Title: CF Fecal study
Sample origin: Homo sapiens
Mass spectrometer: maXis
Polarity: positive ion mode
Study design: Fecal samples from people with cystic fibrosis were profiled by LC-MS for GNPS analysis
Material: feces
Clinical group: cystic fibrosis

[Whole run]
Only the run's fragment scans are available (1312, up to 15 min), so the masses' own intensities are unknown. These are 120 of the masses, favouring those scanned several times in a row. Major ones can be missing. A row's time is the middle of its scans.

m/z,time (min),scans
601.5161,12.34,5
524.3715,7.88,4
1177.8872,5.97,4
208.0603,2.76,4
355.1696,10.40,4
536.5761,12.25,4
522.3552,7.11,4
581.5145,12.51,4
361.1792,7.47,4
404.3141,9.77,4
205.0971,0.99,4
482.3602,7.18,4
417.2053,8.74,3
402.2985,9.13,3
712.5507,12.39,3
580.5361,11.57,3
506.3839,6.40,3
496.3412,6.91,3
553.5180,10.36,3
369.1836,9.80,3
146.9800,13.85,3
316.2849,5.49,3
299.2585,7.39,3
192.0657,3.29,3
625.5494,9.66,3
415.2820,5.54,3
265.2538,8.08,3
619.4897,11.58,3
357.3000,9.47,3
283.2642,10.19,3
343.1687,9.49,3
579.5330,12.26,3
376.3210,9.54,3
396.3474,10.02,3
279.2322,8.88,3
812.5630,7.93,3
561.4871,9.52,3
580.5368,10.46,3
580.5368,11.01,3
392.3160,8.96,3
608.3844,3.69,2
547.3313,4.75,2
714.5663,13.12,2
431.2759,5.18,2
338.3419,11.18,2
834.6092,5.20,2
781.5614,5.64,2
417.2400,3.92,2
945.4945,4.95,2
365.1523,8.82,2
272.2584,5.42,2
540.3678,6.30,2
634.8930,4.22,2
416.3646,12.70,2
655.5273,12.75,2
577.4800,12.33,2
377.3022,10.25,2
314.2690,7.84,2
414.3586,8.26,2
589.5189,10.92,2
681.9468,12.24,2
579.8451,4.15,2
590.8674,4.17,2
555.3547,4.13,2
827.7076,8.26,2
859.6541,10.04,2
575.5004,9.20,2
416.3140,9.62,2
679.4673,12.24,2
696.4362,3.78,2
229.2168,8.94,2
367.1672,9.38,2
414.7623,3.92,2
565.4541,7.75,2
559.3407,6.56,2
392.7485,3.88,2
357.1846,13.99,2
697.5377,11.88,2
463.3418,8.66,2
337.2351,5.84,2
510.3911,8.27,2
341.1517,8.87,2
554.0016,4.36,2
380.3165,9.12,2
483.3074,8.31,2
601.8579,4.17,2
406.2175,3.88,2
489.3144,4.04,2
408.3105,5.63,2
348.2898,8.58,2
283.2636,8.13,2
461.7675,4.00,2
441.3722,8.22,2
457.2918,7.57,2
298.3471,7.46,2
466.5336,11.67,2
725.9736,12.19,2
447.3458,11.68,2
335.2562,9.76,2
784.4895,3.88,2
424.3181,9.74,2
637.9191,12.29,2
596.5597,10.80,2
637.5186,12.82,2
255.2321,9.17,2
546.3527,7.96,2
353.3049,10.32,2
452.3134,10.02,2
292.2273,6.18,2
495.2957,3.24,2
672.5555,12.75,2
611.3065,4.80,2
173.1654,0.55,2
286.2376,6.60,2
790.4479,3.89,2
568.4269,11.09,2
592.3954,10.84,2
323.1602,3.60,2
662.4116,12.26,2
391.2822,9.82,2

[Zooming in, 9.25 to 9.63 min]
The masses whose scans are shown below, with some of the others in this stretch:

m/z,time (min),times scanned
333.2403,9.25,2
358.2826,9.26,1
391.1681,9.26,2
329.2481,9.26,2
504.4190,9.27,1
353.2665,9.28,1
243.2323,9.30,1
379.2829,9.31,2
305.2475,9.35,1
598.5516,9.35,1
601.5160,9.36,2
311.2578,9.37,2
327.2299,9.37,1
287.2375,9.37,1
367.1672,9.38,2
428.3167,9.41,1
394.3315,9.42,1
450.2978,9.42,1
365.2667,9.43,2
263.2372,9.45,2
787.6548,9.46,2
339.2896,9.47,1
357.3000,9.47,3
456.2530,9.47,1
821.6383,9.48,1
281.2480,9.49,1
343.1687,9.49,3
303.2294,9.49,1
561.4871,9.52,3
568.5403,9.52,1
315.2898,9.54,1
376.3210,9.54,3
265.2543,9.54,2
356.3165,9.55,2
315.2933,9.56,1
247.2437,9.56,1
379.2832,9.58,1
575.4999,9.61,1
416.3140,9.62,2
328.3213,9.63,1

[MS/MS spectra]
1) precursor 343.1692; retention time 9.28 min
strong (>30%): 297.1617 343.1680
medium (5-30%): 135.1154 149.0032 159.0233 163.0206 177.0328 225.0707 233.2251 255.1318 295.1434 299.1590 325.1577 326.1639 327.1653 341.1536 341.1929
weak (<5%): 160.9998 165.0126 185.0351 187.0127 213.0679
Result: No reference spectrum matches. Formula: undetermined. Neutral losses: H2O to 325.1577.

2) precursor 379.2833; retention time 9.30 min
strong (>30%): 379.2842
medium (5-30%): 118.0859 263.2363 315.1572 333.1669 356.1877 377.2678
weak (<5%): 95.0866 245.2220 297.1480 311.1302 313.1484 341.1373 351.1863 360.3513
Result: Tentative composition C21H40NaO4+. A better scan would help confirm this.

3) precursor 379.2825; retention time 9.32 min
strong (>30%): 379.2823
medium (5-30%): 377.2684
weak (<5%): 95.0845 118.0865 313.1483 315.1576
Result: Tentative composition C21H40NaO4+. A better scan would help confirm this.

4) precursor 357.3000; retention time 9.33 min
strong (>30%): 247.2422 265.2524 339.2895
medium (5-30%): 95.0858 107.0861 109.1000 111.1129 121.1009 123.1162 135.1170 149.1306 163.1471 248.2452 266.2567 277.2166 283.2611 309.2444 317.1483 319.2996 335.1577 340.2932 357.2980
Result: Tentative: MG 18:1 (C21H40O4, [M+H]+).
Assigned peaks: 95.0858 C7H11+; 107.0861 C8H11+; 121.1009 C9H13+; 123.1162 C9H15+; 135.1170 C10H15+; 163.1471 C12H19+; 247.2422 C18H31+; 265.2524 C18H33O+ loss of C3H8O3; 339.2895 C21H39O3+ loss of H2O; 357.2980 C21H41O4+ (precursor)

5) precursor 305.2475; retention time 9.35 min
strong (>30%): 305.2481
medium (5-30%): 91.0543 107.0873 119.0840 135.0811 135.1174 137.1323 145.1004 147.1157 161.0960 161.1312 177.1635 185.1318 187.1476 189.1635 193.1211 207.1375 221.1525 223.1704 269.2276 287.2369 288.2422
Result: Composition C20H33O2+; not identified further. (p = 1.00).
Assigned peaks: 91.0543 C7H7+; 135.0811 C9H11O+; 135.1174 C10H15+; 137.1323 C10H17+; 145.1004 C11H13+; 161.0960 C11H13O+; 177.1635 C13H21+; 187.1476 C14H19+; 189.1635 C14H21+; 193.1211 C12H17O2+; 207.1375 C13H19O2+ loss of C7H14; 221.1525 C14H21O2+ loss of C6H12; 223.1704 C14H23O2+ loss of C6H10; 269.2276 C20H29+ loss of 2 H2O; 287.2369 C20H31O+ loss of H2O; 305.2481 C20H33O2+ (precursor)

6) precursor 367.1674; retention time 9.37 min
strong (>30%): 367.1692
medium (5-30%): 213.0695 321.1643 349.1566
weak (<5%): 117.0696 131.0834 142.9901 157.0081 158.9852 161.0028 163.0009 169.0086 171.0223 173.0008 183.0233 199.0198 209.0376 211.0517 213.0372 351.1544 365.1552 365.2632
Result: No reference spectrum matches. Formula: undetermined. Neutral losses: H2O to 349.1566. Low-mass fragments fit 117.0696 C9H9+.

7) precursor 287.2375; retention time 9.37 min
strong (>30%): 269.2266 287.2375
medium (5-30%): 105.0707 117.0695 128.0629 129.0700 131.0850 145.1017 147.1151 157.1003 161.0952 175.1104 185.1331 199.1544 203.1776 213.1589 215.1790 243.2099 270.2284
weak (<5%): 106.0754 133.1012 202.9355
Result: Composition C20H31O+; not identified further. (p = 1.00).
Assigned peaks: 105.0707 C8H9+; 117.0695 C9H9+; 128.0629 C10H8+•; 129.0700 C10H9+; 131.0850 C10H11+; 133.1012 C10H13+; 145.1017 C11H13+; 157.1003 C12H13+; 161.0952 C11H13O+; 185.1331 C14H17+; 215.1790 C16H23+ loss of C4H8O; 243.2099 C18H27+ loss of C2H4O; 269.2266 C20H29+ loss of H2O; 287.2375 C20H31O+ (precursor)

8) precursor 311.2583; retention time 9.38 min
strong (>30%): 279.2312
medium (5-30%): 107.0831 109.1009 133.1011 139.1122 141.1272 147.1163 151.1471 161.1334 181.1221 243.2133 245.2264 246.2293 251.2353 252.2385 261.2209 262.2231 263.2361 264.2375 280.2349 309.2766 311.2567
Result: Tentatively the lipid FA 18:2;O methyl ester (C19H34O3, [M+H]+). (p = 0.54).
Assigned peaks: 109.1009 C8H13+; 133.1011 C10H13+; 139.1122 C9H15O+; 141.1272 C9H17O+; 147.1163 C11H15+; 151.1471 C11H19+; 161.1334 C12H17+; 181.1221 C11H17O2+; 245.2264 C18H29+; 251.2353 C17H31O+ loss of C2H4O2; 261.2209 C18H29O+; 263.2361 C18H31O+ loss of CH4O2; 279.2312 C18H31O2+ loss of CH4O; 311.2567 C19H35O3+ (precursor)

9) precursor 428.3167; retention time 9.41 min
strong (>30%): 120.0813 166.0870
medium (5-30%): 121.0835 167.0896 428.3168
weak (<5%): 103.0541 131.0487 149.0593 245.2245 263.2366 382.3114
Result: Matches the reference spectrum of FA 18:2 amide of phenylalanine: C27H41NO3, ion [M+H]+.
Assigned peaks: 103.0541 C8H7+; 120.0813 C8H10N+; 131.0487 C9H7O+; 149.0593 C9H9O2+; 166.0870 C9H12NO2+; 263.2366 C18H31O+; 428.3168 C27H42NO3+ (precursor)

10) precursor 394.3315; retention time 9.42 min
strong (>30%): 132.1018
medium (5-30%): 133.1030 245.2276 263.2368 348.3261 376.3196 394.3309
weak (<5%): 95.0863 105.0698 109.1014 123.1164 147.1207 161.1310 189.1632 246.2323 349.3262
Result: Composition C24H44NO3+; not identified further. (p = 1.00).
Assigned peaks: 109.1014 C8H13+; 132.1018 C6H14NO2+; 245.2276 C18H29+; 263.2368 C18H31O+; 348.3261 C23H42NO+ loss of CH2O2; 376.3196 C24H42NO2+ loss of H2O; 394.3309 C24H44NO3+ (precursor)

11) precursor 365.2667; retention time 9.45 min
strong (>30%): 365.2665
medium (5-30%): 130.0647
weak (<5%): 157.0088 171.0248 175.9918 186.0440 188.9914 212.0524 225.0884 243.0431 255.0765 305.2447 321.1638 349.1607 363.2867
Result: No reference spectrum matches. Formula: undetermined. Neutral losses: C2H4O2 to 305.2447. Low-mass fragments fit 130.0647 C9H8N+.

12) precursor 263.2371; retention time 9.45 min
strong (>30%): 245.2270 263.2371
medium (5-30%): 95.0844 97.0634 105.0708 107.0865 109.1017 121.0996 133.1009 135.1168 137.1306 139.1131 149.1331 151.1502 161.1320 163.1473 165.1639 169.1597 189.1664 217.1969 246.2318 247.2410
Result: Composition C18H31O+; not identified further. (p = 1.00).
Assigned peaks: 105.0708 C8H9+; 107.0865 C8H11+; 109.1017 C8H13+; 133.1009 C10H13+; 135.1168 C10H15+; 149.1331 C11H17+; 161.1320 C12H17+; 163.1473 C12H19+; 165.1639 C12H21+ loss of C6H10O; 169.1597 C11H21O+ loss of C7H10; 245.2270 C18H29+ loss of H2O; 263.2371 C18H31O+ (precursor)

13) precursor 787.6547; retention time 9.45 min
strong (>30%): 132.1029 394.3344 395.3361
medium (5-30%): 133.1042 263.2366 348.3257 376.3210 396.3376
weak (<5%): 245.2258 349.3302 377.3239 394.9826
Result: Composition C48H87N2O6+; not identified further. (p = 0.93). Likely class: Carboxylic acids and derivatives.
Assigned peaks: 132.1029 C6H14NO2+; 245.2258 C18H29+; 263.2366 C18H31O+; 348.3257 C23H42NO+; 376.3210 C24H42NO2+; 394.3344 C27H42N2+•

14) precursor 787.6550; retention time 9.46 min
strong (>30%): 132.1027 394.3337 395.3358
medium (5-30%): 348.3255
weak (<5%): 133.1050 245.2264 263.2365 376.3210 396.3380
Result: Composition C48H87N2O6+; not identified further. (p = 0.93). Likely class: Carboxylic acids and derivatives.
Assigned peaks: 132.1027 C6H14NO2+; 348.3255 C23H42NO+

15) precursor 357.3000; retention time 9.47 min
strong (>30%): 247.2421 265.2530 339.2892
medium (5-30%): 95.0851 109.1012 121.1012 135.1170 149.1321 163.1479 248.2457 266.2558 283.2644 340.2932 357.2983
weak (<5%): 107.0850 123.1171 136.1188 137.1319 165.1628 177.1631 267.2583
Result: MG 18:1, C21H40O4, [M+H]+ (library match).
Assigned peaks: 95.0851 C7H11+; 107.0850 C8H11+; 109.1012 C8H13+; 121.1012 C9H13+; 123.1171 C9H15+; 135.1170 C10H15+; 137.1319 C10H17+; 149.1321 C11H17+; 163.1479 C12H19+; 165.1628 C12H21+; 177.1631 C13H21+; 247.2421 C18H31+; 265.2530 C18H33O+ loss of C3H8O3; 283.2644 C18H35O2+ loss of C3H6O2; 339.2892 C21H39O3+ loss of H2O; 357.2983 C21H41O4+ (precursor)

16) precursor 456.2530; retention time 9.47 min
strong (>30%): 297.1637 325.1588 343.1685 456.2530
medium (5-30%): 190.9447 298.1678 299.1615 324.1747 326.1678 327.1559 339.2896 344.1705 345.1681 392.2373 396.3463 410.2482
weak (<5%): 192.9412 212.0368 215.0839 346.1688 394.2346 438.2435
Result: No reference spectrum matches. Candidate ion formulas, none certain: C22H38N3O5S+ 0.41. Neutral losses: CH2O2 to 410.2482, CH2O2 + H2O to 392.2373.

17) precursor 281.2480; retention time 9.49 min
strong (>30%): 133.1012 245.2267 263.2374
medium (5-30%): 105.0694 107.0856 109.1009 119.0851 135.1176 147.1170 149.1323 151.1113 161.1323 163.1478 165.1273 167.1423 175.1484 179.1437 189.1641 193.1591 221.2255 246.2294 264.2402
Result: Composition C18H33O2+; not identified further. (p = 1.00).
Assigned peaks: 105.0694 C8H9+; 107.0856 C8H11+; 109.1009 C8H13+; 119.0851 C9H11+; 133.1012 C10H13+; 135.1176 C10H15+; 147.1170 C11H15+; 149.1323 C11H17+; 151.1113 C10H15O+; 163.1478 C12H19+; 165.1273 C11H17O+; 167.1423 C11H19O+; 179.1437 C12H19O+; 193.1591 C13H21O+ loss of C5H12O; 221.2255 C16H29+ loss of C2H4O2; 245.2267 C18H29+ loss of 2 H2O; 263.2374 C18H31O+ loss of H2O

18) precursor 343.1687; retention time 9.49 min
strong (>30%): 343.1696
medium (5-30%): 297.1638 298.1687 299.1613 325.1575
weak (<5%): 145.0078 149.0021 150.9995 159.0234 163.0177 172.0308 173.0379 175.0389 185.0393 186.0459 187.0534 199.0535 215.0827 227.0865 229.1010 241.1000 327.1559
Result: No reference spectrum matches. Formula: undetermined. Neutral losses: H2O to 325.1575, CH2O2 to 297.1638.

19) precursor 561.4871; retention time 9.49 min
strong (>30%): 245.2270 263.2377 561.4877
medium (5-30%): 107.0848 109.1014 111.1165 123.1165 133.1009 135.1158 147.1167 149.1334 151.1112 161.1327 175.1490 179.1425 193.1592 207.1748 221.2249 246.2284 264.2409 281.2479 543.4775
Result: Composition C36H65O4+; not identified further. (p = 1.00). Likely class: Fatty Acyls.
Assigned peaks: 107.0848 C8H11+; 109.1014 C8H13+; 111.1165 C8H15+; 123.1165 C9H15+; 133.1009 C10H13+; 135.1158 C10H15+; 147.1167 C11H15+; 149.1334 C11H17+; 151.1112 C10H15O+; 161.1327 C12H17+; 175.1490 C13H19+; 179.1425 C12H19O+; 193.1592 C13H21O+; 207.1748 C14H23O+; 221.2249 C16H29+; 245.2270 C18H29+; 263.2377 C18H31O+; 281.2479 C18H33O2+; 543.4775 C36H63O3+ loss of H2O; 561.4877 C36H65O4+ (precursor)

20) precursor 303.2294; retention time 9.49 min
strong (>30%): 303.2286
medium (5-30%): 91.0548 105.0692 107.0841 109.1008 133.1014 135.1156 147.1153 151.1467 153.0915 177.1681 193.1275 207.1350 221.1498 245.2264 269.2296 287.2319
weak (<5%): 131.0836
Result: C18H32NaO2+; most likely C18H32O2 as [M+Na]+. No structure assigned. (p = 0.72).
Assigned peaks: 91.0548 C7H7+; 105.0692 C8H9+; 109.1008 C8H13+; 133.1014 C10H13+; 153.0915 C9H13O2+; 207.1350 C11H20NaO2+ loss of C7H12; 221.1498 C12H22NaO2+ loss of C6H10; 245.2264 C18H29+; 303.2286 C18H32NaO2+ (precursor)

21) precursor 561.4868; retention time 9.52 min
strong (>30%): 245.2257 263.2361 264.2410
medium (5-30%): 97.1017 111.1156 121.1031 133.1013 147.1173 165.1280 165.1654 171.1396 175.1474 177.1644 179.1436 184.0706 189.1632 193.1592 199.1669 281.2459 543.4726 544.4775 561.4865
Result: Elutes with scan 20, and the two masses fit one molecule, C18H32O2, as [M+Na]+ there and [2M+H]+ here. The ion is then C36H65O4+.
Assigned peaks: 97.1017 C7H13+; 133.1013 C10H13+; 147.1173 C11H15+; 165.1280 C11H17O+; 175.1474 C13H19+; 177.1644 C13H21+; 179.1436 C12H19O+; 189.1632 C14H21+; 193.1592 C13H21O+; 245.2257 C18H29+; 263.2361 C18H31O+; 281.2459 C18H33O2+; 561.4865 C36H65O4+ (precursor)

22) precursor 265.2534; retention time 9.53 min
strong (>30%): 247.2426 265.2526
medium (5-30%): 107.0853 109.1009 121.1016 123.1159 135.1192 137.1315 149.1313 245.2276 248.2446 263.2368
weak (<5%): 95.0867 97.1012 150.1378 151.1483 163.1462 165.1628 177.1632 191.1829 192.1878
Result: Composition C18H33O+; not identified further. May be an in-source fragment. (p = 1.00).
Assigned peaks: 97.1012 C7H13+; 107.0853 C8H11+; 109.1009 C8H13+; 121.1016 C9H13+; 123.1159 C9H15+; 137.1315 C10H17+; 151.1483 C11H19+; 165.1628 C12H21+; 177.1632 C13H21+ loss of C5H12O; 247.2426 C18H31+ loss of H2O; 265.2526 C18H33O+ (precursor)

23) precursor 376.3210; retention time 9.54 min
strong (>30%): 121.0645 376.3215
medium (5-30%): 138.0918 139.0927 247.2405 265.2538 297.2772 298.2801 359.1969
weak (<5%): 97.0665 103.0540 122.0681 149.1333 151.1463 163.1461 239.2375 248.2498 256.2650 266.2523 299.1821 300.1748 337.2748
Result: [M+H]+ of C24H41NO2; a weak lead is N-[2-(4-hydroxyphenyl)ethyl]hexadecanamide, CCCCCCCCCCCCCCCC(=O)NCCc1ccc(O)cc1 or something close to it. (p = 0.66).
Chance of each structure for C24H41NO2 [M+H]+: N-[2-(4-hydroxyphenyl)ethyl]hexadecanamide, CCCCCCCCCCCCCCCC(=O)NCCc1ccc(O)cc1: 0.17; not listed: 0.83
Assigned peaks: 103.0540 C8H7+; 121.0645 C8H9O+; 138.0918 C8H12NO+; 149.1333 C11H17+; 247.2405 C18H31+; 256.2650 C16H34NO+; 265.2538 C18H33O+; 297.2772 C19H37O2+ loss of C5H5N; 376.3215 C24H42NO2+ (precursor)

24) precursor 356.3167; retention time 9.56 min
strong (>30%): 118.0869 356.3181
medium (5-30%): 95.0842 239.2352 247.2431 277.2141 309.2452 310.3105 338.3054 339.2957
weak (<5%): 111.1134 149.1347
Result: Likely N-Palmitoyl valine, CCCCCCCCCCCCCCCC(=O)NC(C(=O)O)C(C)C or a close isomer (C21H41NO3, [M+H]+). (p = 0.73).
Chance of each structure for C21H41NO3 [M+H]+: N-Palmitoyl valine, CCCCCCCCCCCCCCCC(=O)NC(C(=O)O)C(C)C: 0.22; not listed: 0.78
Assigned peaks: 118.0869 C5H12NO2+; 247.2431 C18H31+; 310.3105 C20H40NO+ loss of CH2O2; 338.3054 C21H40NO2+ loss of H2O; 356.3181 C21H42NO3+ (precursor)

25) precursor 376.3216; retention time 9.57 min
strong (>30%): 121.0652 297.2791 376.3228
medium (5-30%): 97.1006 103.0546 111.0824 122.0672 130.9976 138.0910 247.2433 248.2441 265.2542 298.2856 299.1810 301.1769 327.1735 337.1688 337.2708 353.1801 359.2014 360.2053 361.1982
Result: Composition C24H42NO2+; not identified further. (p = 0.98).
Chance of each structure for C24H41NO2 [M+H]+: N-[2-(4-hydroxyphenyl)ethyl]hexadecanamide, CCCCCCCCCCCCCCCC(=O)NCCc1ccc(O)cc1: 0.18; CCCCCCCCCCCCCCCC(=O)NCCc1cccc(O)c1 (in silico): 0.06; N-[(4-methoxyphenyl)methyl]hexadecanamide, CCCCCCCCCCCCCCCC(=O)NCc1ccc(OC)cc1: 0.04; not listed: 0.72
Assigned peaks: 97.1006 C7H13+; 103.0546 C8H7+; 121.0652 C8H9O+; 138.0910 C8H12NO+; 247.2433 C18H31+; 265.2542 C18H33O+; 297.2791 C19H37O2+ loss of C5H5N; 376.3228 C24H42NO2+ (precursor)

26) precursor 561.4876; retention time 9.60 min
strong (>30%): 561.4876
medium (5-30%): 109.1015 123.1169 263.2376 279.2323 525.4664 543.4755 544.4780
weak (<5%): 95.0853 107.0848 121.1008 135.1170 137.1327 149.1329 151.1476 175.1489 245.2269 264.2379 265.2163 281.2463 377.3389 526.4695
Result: Elutes with scan 20, and together they fit one molecule, C18H32O2, as [M+Na]+ there and [2M+H]+ here. The ion is then C36H65O4+.
Assigned peaks: 95.0853 C7H11+; 107.0848 C8H11+; 109.1015 C8H13+; 121.1008 C9H13+; 123.1169 C9H15+; 135.1170 C10H15+; 137.1327 C10H17+; 149.1329 C11H17+; 151.1476 C11H19+; 175.1489 C13H19+; 245.2269 C18H29+; 263.2376 C18H31O+; 265.2163 C17H29O2+; 279.2323 C18H31O2+; 281.2463 C18H33O2+; 377.3389 C25H45O2+; 525.4664 C36H61O2+ loss of 2 H2O; 543.4755 C36H63O3+ loss of H2O; 561.4876 C36H65O4+ (precursor)

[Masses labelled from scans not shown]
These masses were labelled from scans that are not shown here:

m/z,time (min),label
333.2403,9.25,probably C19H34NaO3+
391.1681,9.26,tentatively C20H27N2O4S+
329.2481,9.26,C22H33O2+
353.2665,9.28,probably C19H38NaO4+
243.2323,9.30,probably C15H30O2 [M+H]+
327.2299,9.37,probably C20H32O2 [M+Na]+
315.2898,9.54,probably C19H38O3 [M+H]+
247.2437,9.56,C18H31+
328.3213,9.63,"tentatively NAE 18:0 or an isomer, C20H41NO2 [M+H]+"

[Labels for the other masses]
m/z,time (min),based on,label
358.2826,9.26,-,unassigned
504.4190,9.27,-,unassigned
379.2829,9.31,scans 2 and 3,tentatively C21H40NaO4+
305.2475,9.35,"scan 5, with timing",probably [M+H]+ of the molecule that gives 327.2299 (C20H32O2)
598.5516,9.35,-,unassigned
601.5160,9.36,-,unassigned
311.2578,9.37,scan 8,"tentatively FA 18:2;O methyl ester, C19H34O3 [M+H]+"
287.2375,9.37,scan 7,C20H31O+
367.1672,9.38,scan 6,unassigned
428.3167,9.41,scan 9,"putatively FA 18:2 amide of phenylalanine, C27H41NO3 [M+H]+"
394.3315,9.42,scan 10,C24H44NO3+
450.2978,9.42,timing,probably [M+Na]+ of the molecule that gives 428.3167 (putatively FA 18:2 amide of phenylalanine)
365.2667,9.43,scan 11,unassigned
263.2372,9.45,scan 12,C18H31O+
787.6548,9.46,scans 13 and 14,C48H87N2O6+
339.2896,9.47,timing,probably [M+H-H2O]+ of the molecule that gives 357.3000 (putatively MG 18:1)
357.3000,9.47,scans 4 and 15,"putatively MG 18:1, C21H40O4 [M+H]+"
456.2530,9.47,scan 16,unassigned
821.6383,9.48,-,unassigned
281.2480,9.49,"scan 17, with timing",probably [M+H]+ of the molecule that gives 303.2294 (C18H32O2)
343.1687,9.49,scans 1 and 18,unassigned
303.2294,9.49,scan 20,probably C18H32O2 [M+Na]+
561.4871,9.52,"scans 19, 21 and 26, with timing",probably [2M+H]+ of the molecule that gives 303.2294 (C18H32O2)
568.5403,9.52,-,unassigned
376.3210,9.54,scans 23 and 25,"tentatively N-[2-(4-hydroxyphenyl)ethyl]hexadecanamide or an isomer, C24H41NO2 [M+H]+"
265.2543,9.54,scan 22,C18H33O+
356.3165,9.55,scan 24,"likely N-Palmitoyl valine or an isomer, C21H41NO3 [M+H]+"
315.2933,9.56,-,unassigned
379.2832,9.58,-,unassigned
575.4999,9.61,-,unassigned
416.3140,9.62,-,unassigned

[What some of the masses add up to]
- At 9.37 min, 2 masses probably come from one molecule, C20H32O2: 327.2299 [M+Na]+ and 305.2475 [M+H]+.
- At 9.41 min, 2 masses probably come from one molecule, putatively FA 18:2 amide of phenylalanine (C27H41NO3): 428.3167 [M+H]+ and 450.2978 [M+Na]+.
- At 9.47 min, 2 masses probably come from one molecule, putatively MG 18:1 (C21H40O4): 357.3000 [M+H]+ and 339.2896 [M+H-H2O]+.
- At 9.49 min, 3 masses probably come from one molecule, C18H32O2: 303.2294 [M+Na]+, 281.2480 [M+H]+ and 561.4871 [2M+H]+.